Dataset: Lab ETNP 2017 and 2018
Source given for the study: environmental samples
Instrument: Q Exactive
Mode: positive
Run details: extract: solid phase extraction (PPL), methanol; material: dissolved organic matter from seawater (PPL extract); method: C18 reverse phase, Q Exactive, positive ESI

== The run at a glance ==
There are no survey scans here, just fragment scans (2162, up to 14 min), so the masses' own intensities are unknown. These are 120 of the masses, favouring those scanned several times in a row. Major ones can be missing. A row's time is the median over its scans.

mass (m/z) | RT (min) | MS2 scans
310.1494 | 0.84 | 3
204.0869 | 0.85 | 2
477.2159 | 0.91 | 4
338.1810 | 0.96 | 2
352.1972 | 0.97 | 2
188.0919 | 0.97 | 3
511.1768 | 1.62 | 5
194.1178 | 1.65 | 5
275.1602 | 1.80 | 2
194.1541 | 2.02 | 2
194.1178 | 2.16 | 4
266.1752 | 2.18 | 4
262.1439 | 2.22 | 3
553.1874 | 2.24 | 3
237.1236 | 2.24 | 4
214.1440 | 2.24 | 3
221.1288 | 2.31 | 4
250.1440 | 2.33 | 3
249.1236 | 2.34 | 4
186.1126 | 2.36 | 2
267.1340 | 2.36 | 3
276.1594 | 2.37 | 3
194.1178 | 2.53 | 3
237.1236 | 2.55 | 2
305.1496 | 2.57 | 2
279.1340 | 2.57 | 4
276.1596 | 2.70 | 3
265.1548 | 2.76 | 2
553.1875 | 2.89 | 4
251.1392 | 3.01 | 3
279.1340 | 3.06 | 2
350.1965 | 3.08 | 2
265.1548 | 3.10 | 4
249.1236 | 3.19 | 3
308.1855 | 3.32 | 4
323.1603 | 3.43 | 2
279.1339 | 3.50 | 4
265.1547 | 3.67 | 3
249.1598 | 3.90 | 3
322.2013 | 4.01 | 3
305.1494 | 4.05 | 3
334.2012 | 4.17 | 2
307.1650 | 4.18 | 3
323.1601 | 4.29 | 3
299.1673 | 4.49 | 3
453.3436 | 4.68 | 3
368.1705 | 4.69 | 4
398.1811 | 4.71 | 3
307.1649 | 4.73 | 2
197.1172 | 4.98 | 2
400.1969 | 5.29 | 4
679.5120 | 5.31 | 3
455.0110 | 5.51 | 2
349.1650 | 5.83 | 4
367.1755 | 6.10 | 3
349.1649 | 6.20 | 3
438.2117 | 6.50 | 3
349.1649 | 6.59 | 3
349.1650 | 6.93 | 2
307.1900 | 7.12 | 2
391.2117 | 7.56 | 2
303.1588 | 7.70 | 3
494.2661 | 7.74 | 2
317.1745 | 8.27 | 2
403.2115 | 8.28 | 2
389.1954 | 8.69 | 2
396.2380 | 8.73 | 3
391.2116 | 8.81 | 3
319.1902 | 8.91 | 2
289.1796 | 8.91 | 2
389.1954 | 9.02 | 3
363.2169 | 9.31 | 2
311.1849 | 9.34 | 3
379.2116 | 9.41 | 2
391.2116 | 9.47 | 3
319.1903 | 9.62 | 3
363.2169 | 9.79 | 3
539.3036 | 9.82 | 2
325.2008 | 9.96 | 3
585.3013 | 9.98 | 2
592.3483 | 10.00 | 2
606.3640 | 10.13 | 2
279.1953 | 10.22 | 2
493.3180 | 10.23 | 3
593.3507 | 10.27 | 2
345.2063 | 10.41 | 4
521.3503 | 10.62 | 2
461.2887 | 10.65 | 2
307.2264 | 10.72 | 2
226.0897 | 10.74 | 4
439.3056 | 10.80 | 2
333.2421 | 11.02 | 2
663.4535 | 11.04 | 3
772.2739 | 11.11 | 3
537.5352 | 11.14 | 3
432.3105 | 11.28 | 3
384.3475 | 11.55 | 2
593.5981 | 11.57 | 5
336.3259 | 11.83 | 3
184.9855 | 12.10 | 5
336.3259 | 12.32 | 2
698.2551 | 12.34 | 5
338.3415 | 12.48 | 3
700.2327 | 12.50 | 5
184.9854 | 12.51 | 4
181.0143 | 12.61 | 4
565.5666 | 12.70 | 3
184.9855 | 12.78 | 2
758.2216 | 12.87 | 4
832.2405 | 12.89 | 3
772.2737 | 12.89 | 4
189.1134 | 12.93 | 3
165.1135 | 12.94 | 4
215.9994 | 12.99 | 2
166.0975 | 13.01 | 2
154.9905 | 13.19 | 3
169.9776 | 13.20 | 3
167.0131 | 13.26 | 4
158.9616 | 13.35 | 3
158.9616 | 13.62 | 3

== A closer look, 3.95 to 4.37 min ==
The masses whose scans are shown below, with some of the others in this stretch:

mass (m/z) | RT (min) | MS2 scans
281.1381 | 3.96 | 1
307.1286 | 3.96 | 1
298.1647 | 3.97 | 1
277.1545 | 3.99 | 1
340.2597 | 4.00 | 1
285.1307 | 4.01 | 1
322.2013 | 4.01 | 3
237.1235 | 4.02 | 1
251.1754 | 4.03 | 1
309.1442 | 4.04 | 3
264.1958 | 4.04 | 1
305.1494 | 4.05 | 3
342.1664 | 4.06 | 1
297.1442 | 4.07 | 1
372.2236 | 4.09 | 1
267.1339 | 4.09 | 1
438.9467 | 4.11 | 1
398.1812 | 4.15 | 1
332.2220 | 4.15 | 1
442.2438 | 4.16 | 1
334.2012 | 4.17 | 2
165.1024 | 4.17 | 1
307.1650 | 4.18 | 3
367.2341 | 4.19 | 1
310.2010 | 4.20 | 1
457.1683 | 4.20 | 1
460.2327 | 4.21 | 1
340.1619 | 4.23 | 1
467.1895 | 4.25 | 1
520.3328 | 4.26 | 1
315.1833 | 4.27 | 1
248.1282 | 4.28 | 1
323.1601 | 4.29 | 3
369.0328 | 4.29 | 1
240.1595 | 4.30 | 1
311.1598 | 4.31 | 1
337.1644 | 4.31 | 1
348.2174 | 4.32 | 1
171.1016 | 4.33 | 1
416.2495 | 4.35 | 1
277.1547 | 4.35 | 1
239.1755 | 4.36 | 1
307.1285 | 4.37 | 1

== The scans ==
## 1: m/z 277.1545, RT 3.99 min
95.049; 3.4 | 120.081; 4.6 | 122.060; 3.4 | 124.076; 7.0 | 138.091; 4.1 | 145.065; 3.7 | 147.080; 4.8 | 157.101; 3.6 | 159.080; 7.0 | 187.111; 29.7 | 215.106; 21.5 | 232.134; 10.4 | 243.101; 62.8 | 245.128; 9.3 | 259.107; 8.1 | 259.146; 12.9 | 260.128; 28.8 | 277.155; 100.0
Ion formula C15H21N2O3+; adduct and structure open. (p = 0.91).
Peaks:
  m/z 95.049 C6H7O+
  m/z 120.081 C8H10N+
  m/z 122.060 C7H8NO+
  m/z 124.076 C7H10NO+
  m/z 138.091 C8H12NO+
  m/z 145.065 C10H9O+
  m/z 147.080 C10H11O+
  m/z 157.101 C12H13+
  m/z 159.080 C11H11O+
  m/z 187.111 C13H15O+ (loss of C2H6N2O2)
  m/z 215.106 C14H15O2+ (loss of CH6N2O)
  m/z 232.134 C14H18NO2+ (loss of CH3NO)
  m/z 245.128 C14H17N2O2+ (loss of CH4O)
  m/z 260.128 C15H18NO3+ (loss of NH3)
  m/z 277.155 C15H21N2O3+ (precursor)

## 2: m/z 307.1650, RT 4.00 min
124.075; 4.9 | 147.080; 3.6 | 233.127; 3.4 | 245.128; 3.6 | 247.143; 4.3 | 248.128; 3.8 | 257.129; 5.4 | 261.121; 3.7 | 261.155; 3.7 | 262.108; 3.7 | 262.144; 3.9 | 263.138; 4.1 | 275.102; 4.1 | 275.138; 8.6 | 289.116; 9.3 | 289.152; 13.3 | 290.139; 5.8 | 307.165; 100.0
Best ion formula, uncertain: C16H23N2O4+. (p = 0.75).
Structure candidates for C16H22N2O4 [M+H]+, most likely first:
  0.13 Diatretol, COC1(CC(C)C)NC(=O)C(O)(Cc2ccccc2)NC1=O
  0.87 other
Peaks:
  m/z 124.075 C7H10NO+
  m/z 147.080 C10H11O+
  m/z 233.127 C13H17N2O2+ (loss of C3H6O2)
  m/z 245.128 C14H17N2O2+ (loss of C2H6O2)
  m/z 247.143 C14H19N2O2+ (loss of C2H4O2)
  m/z 248.128 C14H18NO3+ (loss of C2H5NO)
  m/z 257.129 C15H17N2O2+
  m/z 262.108 C14H16NO4+ (loss of C2H7N)
  m/z 262.144 C15H20NO3+ (loss of CH3NO)
  m/z 263.138 C14H19N2O3+ (loss of C2H4O)
  m/z 275.138 C15H19N2O3+ (loss of CH4O)
  m/z 290.139 C16H20NO4+ (loss of NH3)
  m/z 307.165 C16H23N2O4+ (precursor)

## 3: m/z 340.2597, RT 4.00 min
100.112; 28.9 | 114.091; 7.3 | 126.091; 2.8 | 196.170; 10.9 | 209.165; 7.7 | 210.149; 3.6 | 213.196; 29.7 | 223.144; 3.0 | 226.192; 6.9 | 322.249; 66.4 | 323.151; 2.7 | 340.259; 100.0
Ion C18H34N3O3+, likely [M+H]+ of C18H33N3O3; structure open. (p = 0.92). Class: Lactams.
Structure candidates for C18H33N3O3 [M+H]+, most likely first:
  0.17 O=C1CCCCCNC(=O)CCCCC(=O)NCCCCCCN1 (in silico)
  0.12 O=C1CCCCCNC(=O)CCCCCNC(=O)CCCCCN1
  0.71 other
Peaks:
  m/z 100.112 C6H14N+
  m/z 114.091 C6H12NO+
  m/z 126.091 C7H12NO+
  m/z 196.170 C12H22NO+
  m/z 209.165 C12H21N2O+
  m/z 210.149 C12H20NO2+
  m/z 213.196 C12H25N2O+
  m/z 223.144 C12H19N2O2+
  m/z 226.192 C12H24N3O+
  m/z 322.249 C18H32N3O2+ (loss of H2O)
  m/z 340.259 C18H34N3O3+ (precursor)

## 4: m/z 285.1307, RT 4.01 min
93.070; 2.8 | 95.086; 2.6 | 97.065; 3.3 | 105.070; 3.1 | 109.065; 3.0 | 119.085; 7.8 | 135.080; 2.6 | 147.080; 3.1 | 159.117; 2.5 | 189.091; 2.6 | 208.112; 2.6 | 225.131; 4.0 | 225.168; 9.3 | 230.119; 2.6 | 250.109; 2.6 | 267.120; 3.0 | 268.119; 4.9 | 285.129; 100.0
Losses from the precursor: H2O to 267.120. Low-mass fragments fit 159.117 C12H15+, 119.085 C9H11+, 109.065 C7H9O+, 105.070 C8H9+, 97.065 C6H9O+, 95.086 C7H11+, 93.070 C7H9+. No formula scored well. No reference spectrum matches.

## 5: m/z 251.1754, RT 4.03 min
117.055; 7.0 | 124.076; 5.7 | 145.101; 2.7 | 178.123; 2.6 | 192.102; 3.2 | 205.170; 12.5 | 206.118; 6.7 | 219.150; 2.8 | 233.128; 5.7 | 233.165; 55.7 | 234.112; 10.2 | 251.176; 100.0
Ion C14H23N2O2+, likely [M+H]+ of C14H22N2O2; structure open. (p = 0.96).
Peaks:
  m/z 124.076 C7H10NO+
  m/z 178.123 C11H16NO+ (loss of C3H7NO)
  m/z 192.102 C11H14NO2+ (loss of C3H9N)
  m/z 205.170 C13H21N2+ (loss of CH2O2)
  m/z 206.118 C12H16NO2+ (loss of C2H7N)
  m/z 219.150 C13H19N2O+ (loss of CH4O)
  m/z 233.165 C14H21N2O+ (loss of H2O)
  m/z 251.176 C14H23N2O2+ (precursor)

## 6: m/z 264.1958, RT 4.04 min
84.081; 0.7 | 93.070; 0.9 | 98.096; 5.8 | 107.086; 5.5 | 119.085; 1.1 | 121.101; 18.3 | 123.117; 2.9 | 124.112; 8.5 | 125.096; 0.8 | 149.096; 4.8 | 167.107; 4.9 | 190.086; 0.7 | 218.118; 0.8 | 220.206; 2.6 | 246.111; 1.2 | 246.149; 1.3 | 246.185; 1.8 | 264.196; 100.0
Ion formula C16H26NO2+; adduct and structure open. (p = 1.00).
Peaks:
  m/z 84.081 C5H10N+
  m/z 93.070 C7H9+
  m/z 98.096 C6H12N+
  m/z 107.086 C8H11+
  m/z 119.085 C9H11+
  m/z 123.117 C9H15+
  m/z 124.112 C8H14N+
  m/z 125.096 C8H13O+
  m/z 149.096 C10H13O+
  m/z 167.107 C10H15O2+ (loss of C6H11N)
  m/z 220.206 C15H26N+ (loss of CO2)
  m/z 246.185 C16H24NO+ (loss of H2O)
  m/z 264.196 C16H26NO2+ (precursor)

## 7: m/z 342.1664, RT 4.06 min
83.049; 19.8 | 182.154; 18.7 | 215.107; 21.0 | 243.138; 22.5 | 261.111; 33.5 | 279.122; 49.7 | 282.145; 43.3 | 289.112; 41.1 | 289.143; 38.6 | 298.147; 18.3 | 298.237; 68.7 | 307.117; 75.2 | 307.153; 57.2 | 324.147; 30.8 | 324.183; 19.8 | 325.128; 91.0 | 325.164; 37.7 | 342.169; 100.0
Losses from the precursor: C2H4O2 to 282.145. Low-mass fragments fit 83.049 C5H7O+. No formula scored well. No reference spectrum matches.

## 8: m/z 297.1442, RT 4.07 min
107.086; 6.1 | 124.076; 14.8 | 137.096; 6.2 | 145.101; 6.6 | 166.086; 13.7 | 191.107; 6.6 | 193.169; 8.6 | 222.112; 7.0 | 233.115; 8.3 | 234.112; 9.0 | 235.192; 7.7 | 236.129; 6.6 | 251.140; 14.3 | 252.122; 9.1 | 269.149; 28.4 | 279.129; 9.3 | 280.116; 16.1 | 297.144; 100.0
Best ion formula, uncertain: C14H21N2O5+. (p = 0.67).
Peaks:
  m/z 107.086 C8H11+
  m/z 124.076 C7H10NO+
  m/z 137.096 C9H13O+
  m/z 166.086 C9H12NO2+
  m/z 191.107 C12H15O2+
  m/z 222.112 C12H16NO3+ (loss of C2H5NO2)
  m/z 234.112 C13H16NO3+ (loss of CH5NO2)
  m/z 236.129 C13H18NO3+ (loss of CH3NO2)
  m/z 251.140 C13H19N2O3+ (loss of CH2O2)
  m/z 269.149 C13H21N2O4+ (loss of CO)
  m/z 297.144 C14H21N2O5+ (precursor)

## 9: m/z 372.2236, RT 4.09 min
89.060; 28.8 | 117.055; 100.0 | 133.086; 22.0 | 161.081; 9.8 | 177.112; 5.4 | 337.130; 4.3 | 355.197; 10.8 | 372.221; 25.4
[M+NH4]+ of C15H30O9, probably COC(=O)COCCOCCOCCOCCOCCOCCO. (p = 0.73). Class: Carboxylic acids and derivatives.
Structure candidates for C15H30O9 [M+NH4]+, most likely first:
  0.73 COC(=O)COCCOCCOCCOCCOCCOCCO
  0.05 O=C(O)CCOCCOCCOCCOCCOCCOCCO
  0.22 other
Peaks:
  m/z 89.060 C4H9O2+ (*CCOCCO)
  m/z 117.055 C5H9O3+
  m/z 161.081 C7H13O4+
  m/z 177.112 C8H17O4+ (*CCOCCOCCOCCO)
  m/z 355.197 C15H31O9+ (loss of NH3)
  m/z 372.221 C15H34NO9+ (precursor)

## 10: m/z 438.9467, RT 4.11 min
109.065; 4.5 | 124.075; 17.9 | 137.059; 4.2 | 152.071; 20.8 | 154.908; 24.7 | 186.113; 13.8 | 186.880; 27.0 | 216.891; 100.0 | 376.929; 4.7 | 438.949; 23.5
Likely inorganic or metal-containing ion. (p = 0.80)

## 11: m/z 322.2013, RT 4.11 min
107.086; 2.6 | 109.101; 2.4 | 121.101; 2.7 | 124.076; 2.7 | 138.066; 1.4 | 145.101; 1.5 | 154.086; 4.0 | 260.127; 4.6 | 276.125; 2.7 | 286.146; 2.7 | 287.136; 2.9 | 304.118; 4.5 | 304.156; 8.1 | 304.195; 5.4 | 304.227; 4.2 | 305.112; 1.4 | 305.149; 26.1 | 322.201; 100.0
Ion formula C18H28NO4+; adduct and structure open. A better scan would help confirm this.

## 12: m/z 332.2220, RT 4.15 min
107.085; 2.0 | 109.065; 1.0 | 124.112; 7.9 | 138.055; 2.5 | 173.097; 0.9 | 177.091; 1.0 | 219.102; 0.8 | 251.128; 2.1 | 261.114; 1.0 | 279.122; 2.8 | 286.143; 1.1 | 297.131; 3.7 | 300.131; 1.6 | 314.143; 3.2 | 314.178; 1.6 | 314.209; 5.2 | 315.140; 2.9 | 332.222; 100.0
Best ion formula, uncertain: C20H30NO3+.

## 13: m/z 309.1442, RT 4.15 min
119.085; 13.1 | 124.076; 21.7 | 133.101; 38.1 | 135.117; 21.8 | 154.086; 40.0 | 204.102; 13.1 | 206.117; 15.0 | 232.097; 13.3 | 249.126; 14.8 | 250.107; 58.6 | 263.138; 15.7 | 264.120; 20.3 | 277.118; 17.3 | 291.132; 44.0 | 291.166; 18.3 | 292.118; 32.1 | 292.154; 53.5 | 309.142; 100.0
Losses from the precursor: NH3 to 292.118, CH4O to 277.118, CH2O2 to 263.138. Low-mass fragments fit 154.086 C8H12NO2+, 135.117 C10H15+, 124.076 C7H10NO+, 119.085 C9H11+. No formula scored well. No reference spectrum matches.

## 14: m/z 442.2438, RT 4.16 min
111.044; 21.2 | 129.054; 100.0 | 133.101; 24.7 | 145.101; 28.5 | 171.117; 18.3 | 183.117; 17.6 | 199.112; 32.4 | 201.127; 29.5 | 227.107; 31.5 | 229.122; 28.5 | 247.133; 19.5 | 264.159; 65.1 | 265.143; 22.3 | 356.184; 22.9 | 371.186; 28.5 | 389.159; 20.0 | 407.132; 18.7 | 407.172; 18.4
Ion formula C22H36NO8+; adduct and structure open. (p = 0.99).
Peaks:
  m/z 111.044 C6H7O2+
  m/z 129.054 C6H9O3+
  m/z 171.117 C13H15+
  m/z 183.117 C14H15+
  m/z 199.112 C14H15O+
  m/z 201.127 C14H17O+
  m/z 227.107 C15H15O2+
  m/z 229.122 C15H17O2+
  m/z 247.133 C15H19O3+
  m/z 264.159 C15H22NO3+
  m/z 265.143 C15H21O4+
  m/z 356.184 C21H26NO4+
  m/z 371.186 C22H27O5+

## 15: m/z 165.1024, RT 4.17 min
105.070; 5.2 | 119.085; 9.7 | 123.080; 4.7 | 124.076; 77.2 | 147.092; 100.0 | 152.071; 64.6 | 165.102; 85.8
Ion formula C9H13N2O+; adduct and structure open. (p = 1.00).
Peaks:
  m/z 105.070 C8H9+ (loss of CH4N2O)
  m/z 123.080 C8H11O+ (loss of CH2N2)
  m/z 124.076 C7H10NO+ (loss of C2H3N)
  m/z 147.092 C9H11N2+ (loss of H2O)
  m/z 165.102 C9H13N2O+ (precursor)

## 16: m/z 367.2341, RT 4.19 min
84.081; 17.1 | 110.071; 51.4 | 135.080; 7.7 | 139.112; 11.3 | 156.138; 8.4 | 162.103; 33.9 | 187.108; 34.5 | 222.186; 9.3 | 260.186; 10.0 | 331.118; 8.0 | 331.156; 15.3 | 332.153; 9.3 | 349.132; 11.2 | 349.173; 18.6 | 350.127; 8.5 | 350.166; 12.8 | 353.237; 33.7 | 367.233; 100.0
Low-mass fragments fit 162.103 C9H12N3+, 156.138 C9H18NO+, 110.071 C5H8N3+, 84.081 C5H10N+. Often a marker: 110.071 (histidine immonium), 84.081 (lysine or pipecolate immonium); isomers are possible. No formula scored well. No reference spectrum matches.

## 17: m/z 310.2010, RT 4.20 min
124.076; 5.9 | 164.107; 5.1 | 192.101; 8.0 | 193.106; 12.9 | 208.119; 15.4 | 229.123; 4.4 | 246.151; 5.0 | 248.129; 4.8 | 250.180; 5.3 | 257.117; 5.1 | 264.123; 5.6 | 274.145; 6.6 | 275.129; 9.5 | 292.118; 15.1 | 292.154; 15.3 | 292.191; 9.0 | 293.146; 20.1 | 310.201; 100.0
Best ion formula, uncertain: C17H28NO4+. A better scan would help confirm this.

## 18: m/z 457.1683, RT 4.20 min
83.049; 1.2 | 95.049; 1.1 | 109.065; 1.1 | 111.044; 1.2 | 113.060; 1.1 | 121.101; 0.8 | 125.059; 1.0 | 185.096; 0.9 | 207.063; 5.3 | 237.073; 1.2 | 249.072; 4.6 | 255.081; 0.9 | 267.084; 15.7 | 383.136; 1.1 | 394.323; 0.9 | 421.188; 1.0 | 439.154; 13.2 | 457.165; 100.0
Low-mass fragments fit 113.060 C6H9O2+, 83.049 C5H7O+. No formula scored well. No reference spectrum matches.

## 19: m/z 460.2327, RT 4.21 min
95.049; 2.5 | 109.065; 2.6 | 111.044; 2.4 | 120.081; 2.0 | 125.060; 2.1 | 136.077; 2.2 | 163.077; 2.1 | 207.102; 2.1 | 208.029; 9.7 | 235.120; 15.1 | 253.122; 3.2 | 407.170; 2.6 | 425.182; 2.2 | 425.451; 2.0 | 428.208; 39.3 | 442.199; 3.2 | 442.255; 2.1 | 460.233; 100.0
Losses from the precursor: CH4O to 428.208. Low-mass fragments fit 125.060 C7H9O2+, 120.081 C8H10N+, 111.044 C6H7O2+, 109.065 C7H9O+, 95.049 C6H7O+. No formula scored well. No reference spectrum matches.

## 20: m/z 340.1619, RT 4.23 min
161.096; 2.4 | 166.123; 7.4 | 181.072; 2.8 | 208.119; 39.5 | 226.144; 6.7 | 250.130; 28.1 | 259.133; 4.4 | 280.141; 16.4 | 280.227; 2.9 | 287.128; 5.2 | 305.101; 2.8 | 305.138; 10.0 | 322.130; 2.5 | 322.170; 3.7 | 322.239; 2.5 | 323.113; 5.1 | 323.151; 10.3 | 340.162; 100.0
Losses from the precursor: C2H4O2 to 280.141, C5H8O4 to 208.119. Low-mass fragments fit 166.123 C10H16NO+. No formula scored well. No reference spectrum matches.

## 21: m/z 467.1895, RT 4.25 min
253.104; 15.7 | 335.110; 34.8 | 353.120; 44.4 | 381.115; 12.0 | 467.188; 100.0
Best ion formula, uncertain: C21H32NaO10+. (p = 0.65).
Peaks:
  m/z 253.104 C11H18NaO5+
  m/z 335.110 C15H20NaO7+
  m/z 353.120 C15H22NaO8+
  m/z 381.115 C16H22NaO9+ (loss of C5H10O)
  m/z 467.188 C21H32NaO10+ (precursor)

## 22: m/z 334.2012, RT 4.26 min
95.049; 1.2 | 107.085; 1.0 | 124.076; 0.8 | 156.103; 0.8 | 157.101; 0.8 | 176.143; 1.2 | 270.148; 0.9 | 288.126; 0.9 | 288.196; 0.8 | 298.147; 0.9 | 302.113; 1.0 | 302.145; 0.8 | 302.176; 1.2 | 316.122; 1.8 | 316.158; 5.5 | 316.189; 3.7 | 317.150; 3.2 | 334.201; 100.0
Ion formula C19H28NO4+; adduct and structure open. (p = 0.97).
Structure candidates for C19H27NO4 [M+H]+, most likely first:
  0.23 Drotebanol, COc1ccc2c(c1OC)C13CCN(C)C(C2)C1(O)CCC(O)C3
  0.06 CC12CCC3C(C(O)C(=NO)C4CC(=O)CCC43C)C1CCC2=O
  0.04 CC12CCC3C(CC(=NO)C4CC(=O)CC(O)C43C)C1CCC2=O
  0.67 other
Peaks:
  m/z 95.049 C6H7O+
  m/z 107.085 C8H11+
  m/z 124.076 C7H10NO+
  m/z 156.103 C8H14NO2+
  m/z 157.101 C12H13+
  m/z 176.143 C12H18N+
  m/z 270.148 C17H20NO2+
  m/z 288.196 C18H26NO2+ (loss of CH2O2)
  m/z 302.176 C18H24NO3+ (loss of CH4O)
  m/z 316.189 C19H26NO3+ (loss of H2O)
  m/z 334.201 C19H28NO4+ (precursor)

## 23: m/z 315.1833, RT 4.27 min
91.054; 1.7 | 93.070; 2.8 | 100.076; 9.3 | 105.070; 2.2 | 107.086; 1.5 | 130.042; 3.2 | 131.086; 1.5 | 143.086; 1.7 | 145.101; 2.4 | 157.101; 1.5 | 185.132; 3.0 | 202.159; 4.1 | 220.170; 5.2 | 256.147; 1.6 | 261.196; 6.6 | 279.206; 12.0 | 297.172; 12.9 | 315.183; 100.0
Losses from the precursor: H2O to 297.172, HCl to 279.206. Low-mass fragments fit 157.101 C12H13+, 143.086 C11H11+, 131.086 C10H11+, 107.086 C8H11+, 105.070 C8H9+, 100.076 C5H10NO+, 93.070 C7H9+, 91.054 C7H7+. Ranked ion formulas (unconfirmed): C16H28ClN2O2+ 0.16. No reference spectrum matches.

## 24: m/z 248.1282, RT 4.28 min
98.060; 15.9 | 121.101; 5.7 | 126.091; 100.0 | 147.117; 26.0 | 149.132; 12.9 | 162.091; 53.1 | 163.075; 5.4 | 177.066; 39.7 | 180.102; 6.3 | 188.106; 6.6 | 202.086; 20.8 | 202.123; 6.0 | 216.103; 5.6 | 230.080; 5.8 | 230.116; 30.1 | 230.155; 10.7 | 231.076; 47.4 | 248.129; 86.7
Ion formula C14H18NO3+; adduct and structure open. (p = 1.00).
Peaks:
  m/z 98.060 C5H8NO+
  m/z 126.091 C7H12NO+
  m/z 147.117 C11H15+
  m/z 149.132 C11H17+ (loss of C3HNO3)
  m/z 162.091 C10H12NO+ (loss of C4H6O2)
  m/z 163.075 C10H11O2+ (loss of C4H7NO)
  m/z 180.102 C10H14NO2+ (loss of C4H4O)
  m/z 188.106 C12H14NO+ (loss of C2H4O2)
  m/z 202.086 C12H12NO2+ (loss of C2H6O)
  m/z 202.123 C13H16NO+ (loss of CH2O2)
  m/z 248.129 C14H18NO3+ (precursor)

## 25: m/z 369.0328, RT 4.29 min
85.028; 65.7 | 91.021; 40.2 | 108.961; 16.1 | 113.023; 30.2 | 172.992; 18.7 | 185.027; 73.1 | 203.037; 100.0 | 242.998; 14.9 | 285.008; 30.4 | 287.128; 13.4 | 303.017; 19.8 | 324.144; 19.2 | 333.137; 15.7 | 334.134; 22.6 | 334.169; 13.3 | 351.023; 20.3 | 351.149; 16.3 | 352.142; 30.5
Best ion formula, uncertain: C14H19Cl2O5S+. (p = 0.64).
Peaks:
  m/z 85.028 C4H5O2+
  m/z 91.021 C3H7OS+
  m/z 108.961 C3H3Cl2+
  m/z 113.023 C5H5O3+
  m/z 172.992 C8H7Cl2+
  m/z 185.027 C8H9O3S+
  m/z 203.037 C8H11O4S+
  m/z 242.998 C11H9Cl2O2+
  m/z 285.008 C13H11Cl2O3+
  m/z 303.017 C13H13Cl2O4+
  m/z 351.023 C14H17Cl2O4S+ (loss of H2O)

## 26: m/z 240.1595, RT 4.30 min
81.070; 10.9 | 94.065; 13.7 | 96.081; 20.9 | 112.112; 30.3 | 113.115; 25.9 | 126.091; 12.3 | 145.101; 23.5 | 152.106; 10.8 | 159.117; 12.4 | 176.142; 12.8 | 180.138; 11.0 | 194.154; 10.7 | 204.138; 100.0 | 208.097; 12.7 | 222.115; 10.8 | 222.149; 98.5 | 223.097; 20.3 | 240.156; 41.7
Ion formula C13H22NO3+; adduct and structure open. (p = 1.00).
Peaks:
  m/z 81.070 C6H9+
  m/z 94.065 C6H8N+
  m/z 96.081 C6H10N+
  m/z 112.112 C7H14N+
  m/z 126.091 C7H12NO+
  m/z 152.106 C9H14NO+ (loss of C4H8O2)
  m/z 159.117 C12H15+
  m/z 176.142 C12H18N+ (loss of CH2O2 + H2O)
  m/z 180.138 C11H18NO+ (loss of C2H4O2)
  m/z 194.154 C12H20NO+ (loss of CH2O2)
  m/z 204.138 C13H18NO+ (loss of 2 H2O)
  m/z 222.149 C13H20NO2+ (loss of H2O)

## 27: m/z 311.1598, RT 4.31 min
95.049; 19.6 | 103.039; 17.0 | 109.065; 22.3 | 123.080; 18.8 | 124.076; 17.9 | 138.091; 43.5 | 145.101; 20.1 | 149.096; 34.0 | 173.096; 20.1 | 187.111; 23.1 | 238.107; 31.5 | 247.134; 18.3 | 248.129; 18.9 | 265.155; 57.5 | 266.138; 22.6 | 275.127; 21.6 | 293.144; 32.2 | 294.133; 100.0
Ion formula C15H23N2O5+; adduct and structure open. (p = 0.99).
Peaks:
  m/z 95.049 C6H7O+
  m/z 103.039 C4H7O3+
  m/z 109.065 C7H9O+
  m/z 123.080 C8H11O+
  m/z 124.076 C7H10NO+
  m/z 138.091 C8H12NO+
  m/z 149.096 C10H13O+
  m/z 173.096 C12H13O+
  m/z 187.111 C13H15O+
  m/z 238.107 C12H16NO4+ (loss of C3H7NO)
  m/z 248.129 C14H18NO3+ (loss of CH5NO2)
  m/z 265.155 C14H21N2O3+ (loss of CH2O2)
  m/z 266.138 C14H20NO4+ (loss of CH3NO)
  m/z 294.133 C15H20NO5+ (loss of NH3)

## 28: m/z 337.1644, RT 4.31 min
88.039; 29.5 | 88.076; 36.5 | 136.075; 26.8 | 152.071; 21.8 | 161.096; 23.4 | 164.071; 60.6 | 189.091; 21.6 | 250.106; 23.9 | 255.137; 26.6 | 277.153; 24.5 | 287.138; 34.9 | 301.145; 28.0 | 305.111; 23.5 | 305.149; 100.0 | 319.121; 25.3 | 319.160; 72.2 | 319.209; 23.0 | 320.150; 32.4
Best ion formula, uncertain: C18H25O6+.

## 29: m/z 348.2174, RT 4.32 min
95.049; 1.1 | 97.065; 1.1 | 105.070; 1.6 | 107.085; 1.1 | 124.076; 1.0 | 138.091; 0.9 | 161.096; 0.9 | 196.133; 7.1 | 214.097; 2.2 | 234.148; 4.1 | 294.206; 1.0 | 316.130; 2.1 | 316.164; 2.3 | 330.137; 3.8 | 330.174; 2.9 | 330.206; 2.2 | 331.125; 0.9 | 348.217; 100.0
Ion formula C20H30NO4+; adduct and structure open. (p = 0.97).
Peaks:
  m/z 95.049 C6H7O+
  m/z 97.065 C6H9O+
  m/z 105.070 C8H9+
  m/z 107.085 C8H11+
  m/z 124.076 C7H10NO+
  m/z 138.091 C8H12NO+
  m/z 161.096 C11H13O+
  m/z 196.133 C11H18NO2+
  m/z 234.148 C14H20NO2+
  m/z 294.206 C17H28NO3+ (loss of C3H2O)
  m/z 330.206 C20H28NO3+ (loss of H2O)
  m/z 348.217 C20H30NO4+ (precursor)

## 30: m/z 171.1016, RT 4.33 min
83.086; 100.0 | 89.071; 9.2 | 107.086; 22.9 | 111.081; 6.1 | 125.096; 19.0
Ion formula C9H15O3+; adduct and structure open. (p = 1.00). Class: Lactones.
Peaks:
  m/z 83.086 C6H11+ (loss of C3H4O3)
  m/z 107.086 C8H11+ (loss of CH2O2 + H2O)
  m/z 111.081 C7H11O+ (loss of C2H4O2)
  m/z 125.096 C8H13O+ (loss of CH2O2)

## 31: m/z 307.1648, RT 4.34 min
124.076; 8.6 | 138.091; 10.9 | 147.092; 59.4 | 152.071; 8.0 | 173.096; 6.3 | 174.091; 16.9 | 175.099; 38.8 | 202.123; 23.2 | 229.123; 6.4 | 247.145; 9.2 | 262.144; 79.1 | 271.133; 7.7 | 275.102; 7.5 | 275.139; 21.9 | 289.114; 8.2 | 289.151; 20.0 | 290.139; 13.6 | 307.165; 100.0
Ion formula C16H23N2O4+; adduct and structure open. A better scan would help confirm this. (p = 0.90).
Peaks:
  m/z 124.076 C7H10NO+
  m/z 138.091 C8H12NO+
  m/z 147.092 C9H11N2+
  m/z 152.071 C8H10NO2+
  m/z 173.096 C12H13O+
  m/z 174.091 C11H12NO+
  m/z 175.099 C11H13NO+•
  m/z 202.123 C13H16NO+
  m/z 229.123 C15H17O2+ (loss of CH6N2O2)
  m/z 247.145 C14H19N2O2+ (loss of C2H4O2)
  m/z 262.144 C15H20NO3+ (loss of CH3NO)
  m/z 275.139 C15H19N2O3+ (loss of CH4O)
  m/z 290.139 C16H20NO4+ (loss of NH3)
  m/z 307.165 C16H23N2O4+ (precursor)

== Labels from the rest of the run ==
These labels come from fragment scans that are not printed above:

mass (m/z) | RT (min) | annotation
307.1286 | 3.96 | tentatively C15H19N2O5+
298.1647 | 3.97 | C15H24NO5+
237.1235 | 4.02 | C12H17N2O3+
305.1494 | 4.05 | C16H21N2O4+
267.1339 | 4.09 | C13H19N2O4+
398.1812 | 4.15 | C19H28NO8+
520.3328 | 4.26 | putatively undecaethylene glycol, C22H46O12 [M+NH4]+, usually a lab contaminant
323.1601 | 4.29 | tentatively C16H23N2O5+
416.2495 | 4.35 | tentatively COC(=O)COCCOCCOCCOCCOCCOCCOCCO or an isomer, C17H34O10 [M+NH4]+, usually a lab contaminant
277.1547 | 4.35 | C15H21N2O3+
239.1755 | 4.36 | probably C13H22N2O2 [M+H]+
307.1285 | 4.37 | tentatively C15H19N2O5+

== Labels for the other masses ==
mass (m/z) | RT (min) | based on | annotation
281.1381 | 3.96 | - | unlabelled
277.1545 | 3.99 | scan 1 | C15H21N2O3+
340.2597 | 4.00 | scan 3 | probably C18H33N3O3 [M+H]+
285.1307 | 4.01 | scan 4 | unlabelled
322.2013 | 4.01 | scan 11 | probably C18H28NO4+
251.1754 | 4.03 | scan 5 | probably C14H22N2O2 [M+H]+
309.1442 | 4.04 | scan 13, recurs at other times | unlabelled (perhaps background, or a peak's tail)
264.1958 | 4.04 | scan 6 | C16H26NO2+
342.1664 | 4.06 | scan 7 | unlabelled
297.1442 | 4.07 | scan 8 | tentatively C14H21N2O5+
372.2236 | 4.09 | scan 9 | likely COC(=O)COCCOCCOCCOCCOCCOCCO, C15H30O9 [M+NH4]+, usually a lab contaminant
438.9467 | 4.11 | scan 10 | probably an inorganic or metal-containing ion
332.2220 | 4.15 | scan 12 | tentatively C20H30NO3+
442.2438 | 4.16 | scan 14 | C22H36NO8+
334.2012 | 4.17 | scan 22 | C19H28NO4+
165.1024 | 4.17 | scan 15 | C9H13N2O+
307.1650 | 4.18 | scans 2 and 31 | tentatively C16H23N2O4+
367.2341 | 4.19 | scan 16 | unlabelled
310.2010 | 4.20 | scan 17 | tentatively C17H28NO4+
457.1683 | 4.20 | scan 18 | unlabelled
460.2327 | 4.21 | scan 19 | unlabelled
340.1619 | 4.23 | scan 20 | unlabelled
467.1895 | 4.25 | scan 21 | tentatively C21H32NaO10+
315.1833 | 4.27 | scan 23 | unlabelled
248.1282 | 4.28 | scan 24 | C14H18NO3+
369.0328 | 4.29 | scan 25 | tentatively C14H19Cl2O5S+
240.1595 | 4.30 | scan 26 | C13H22NO3+
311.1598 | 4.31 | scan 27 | C15H23N2O5+
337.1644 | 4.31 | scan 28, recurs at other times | tentatively C18H25O6+ (perhaps background, or a peak's tail)
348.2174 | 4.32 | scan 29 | C20H30NO4+
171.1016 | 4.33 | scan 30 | C9H15O3+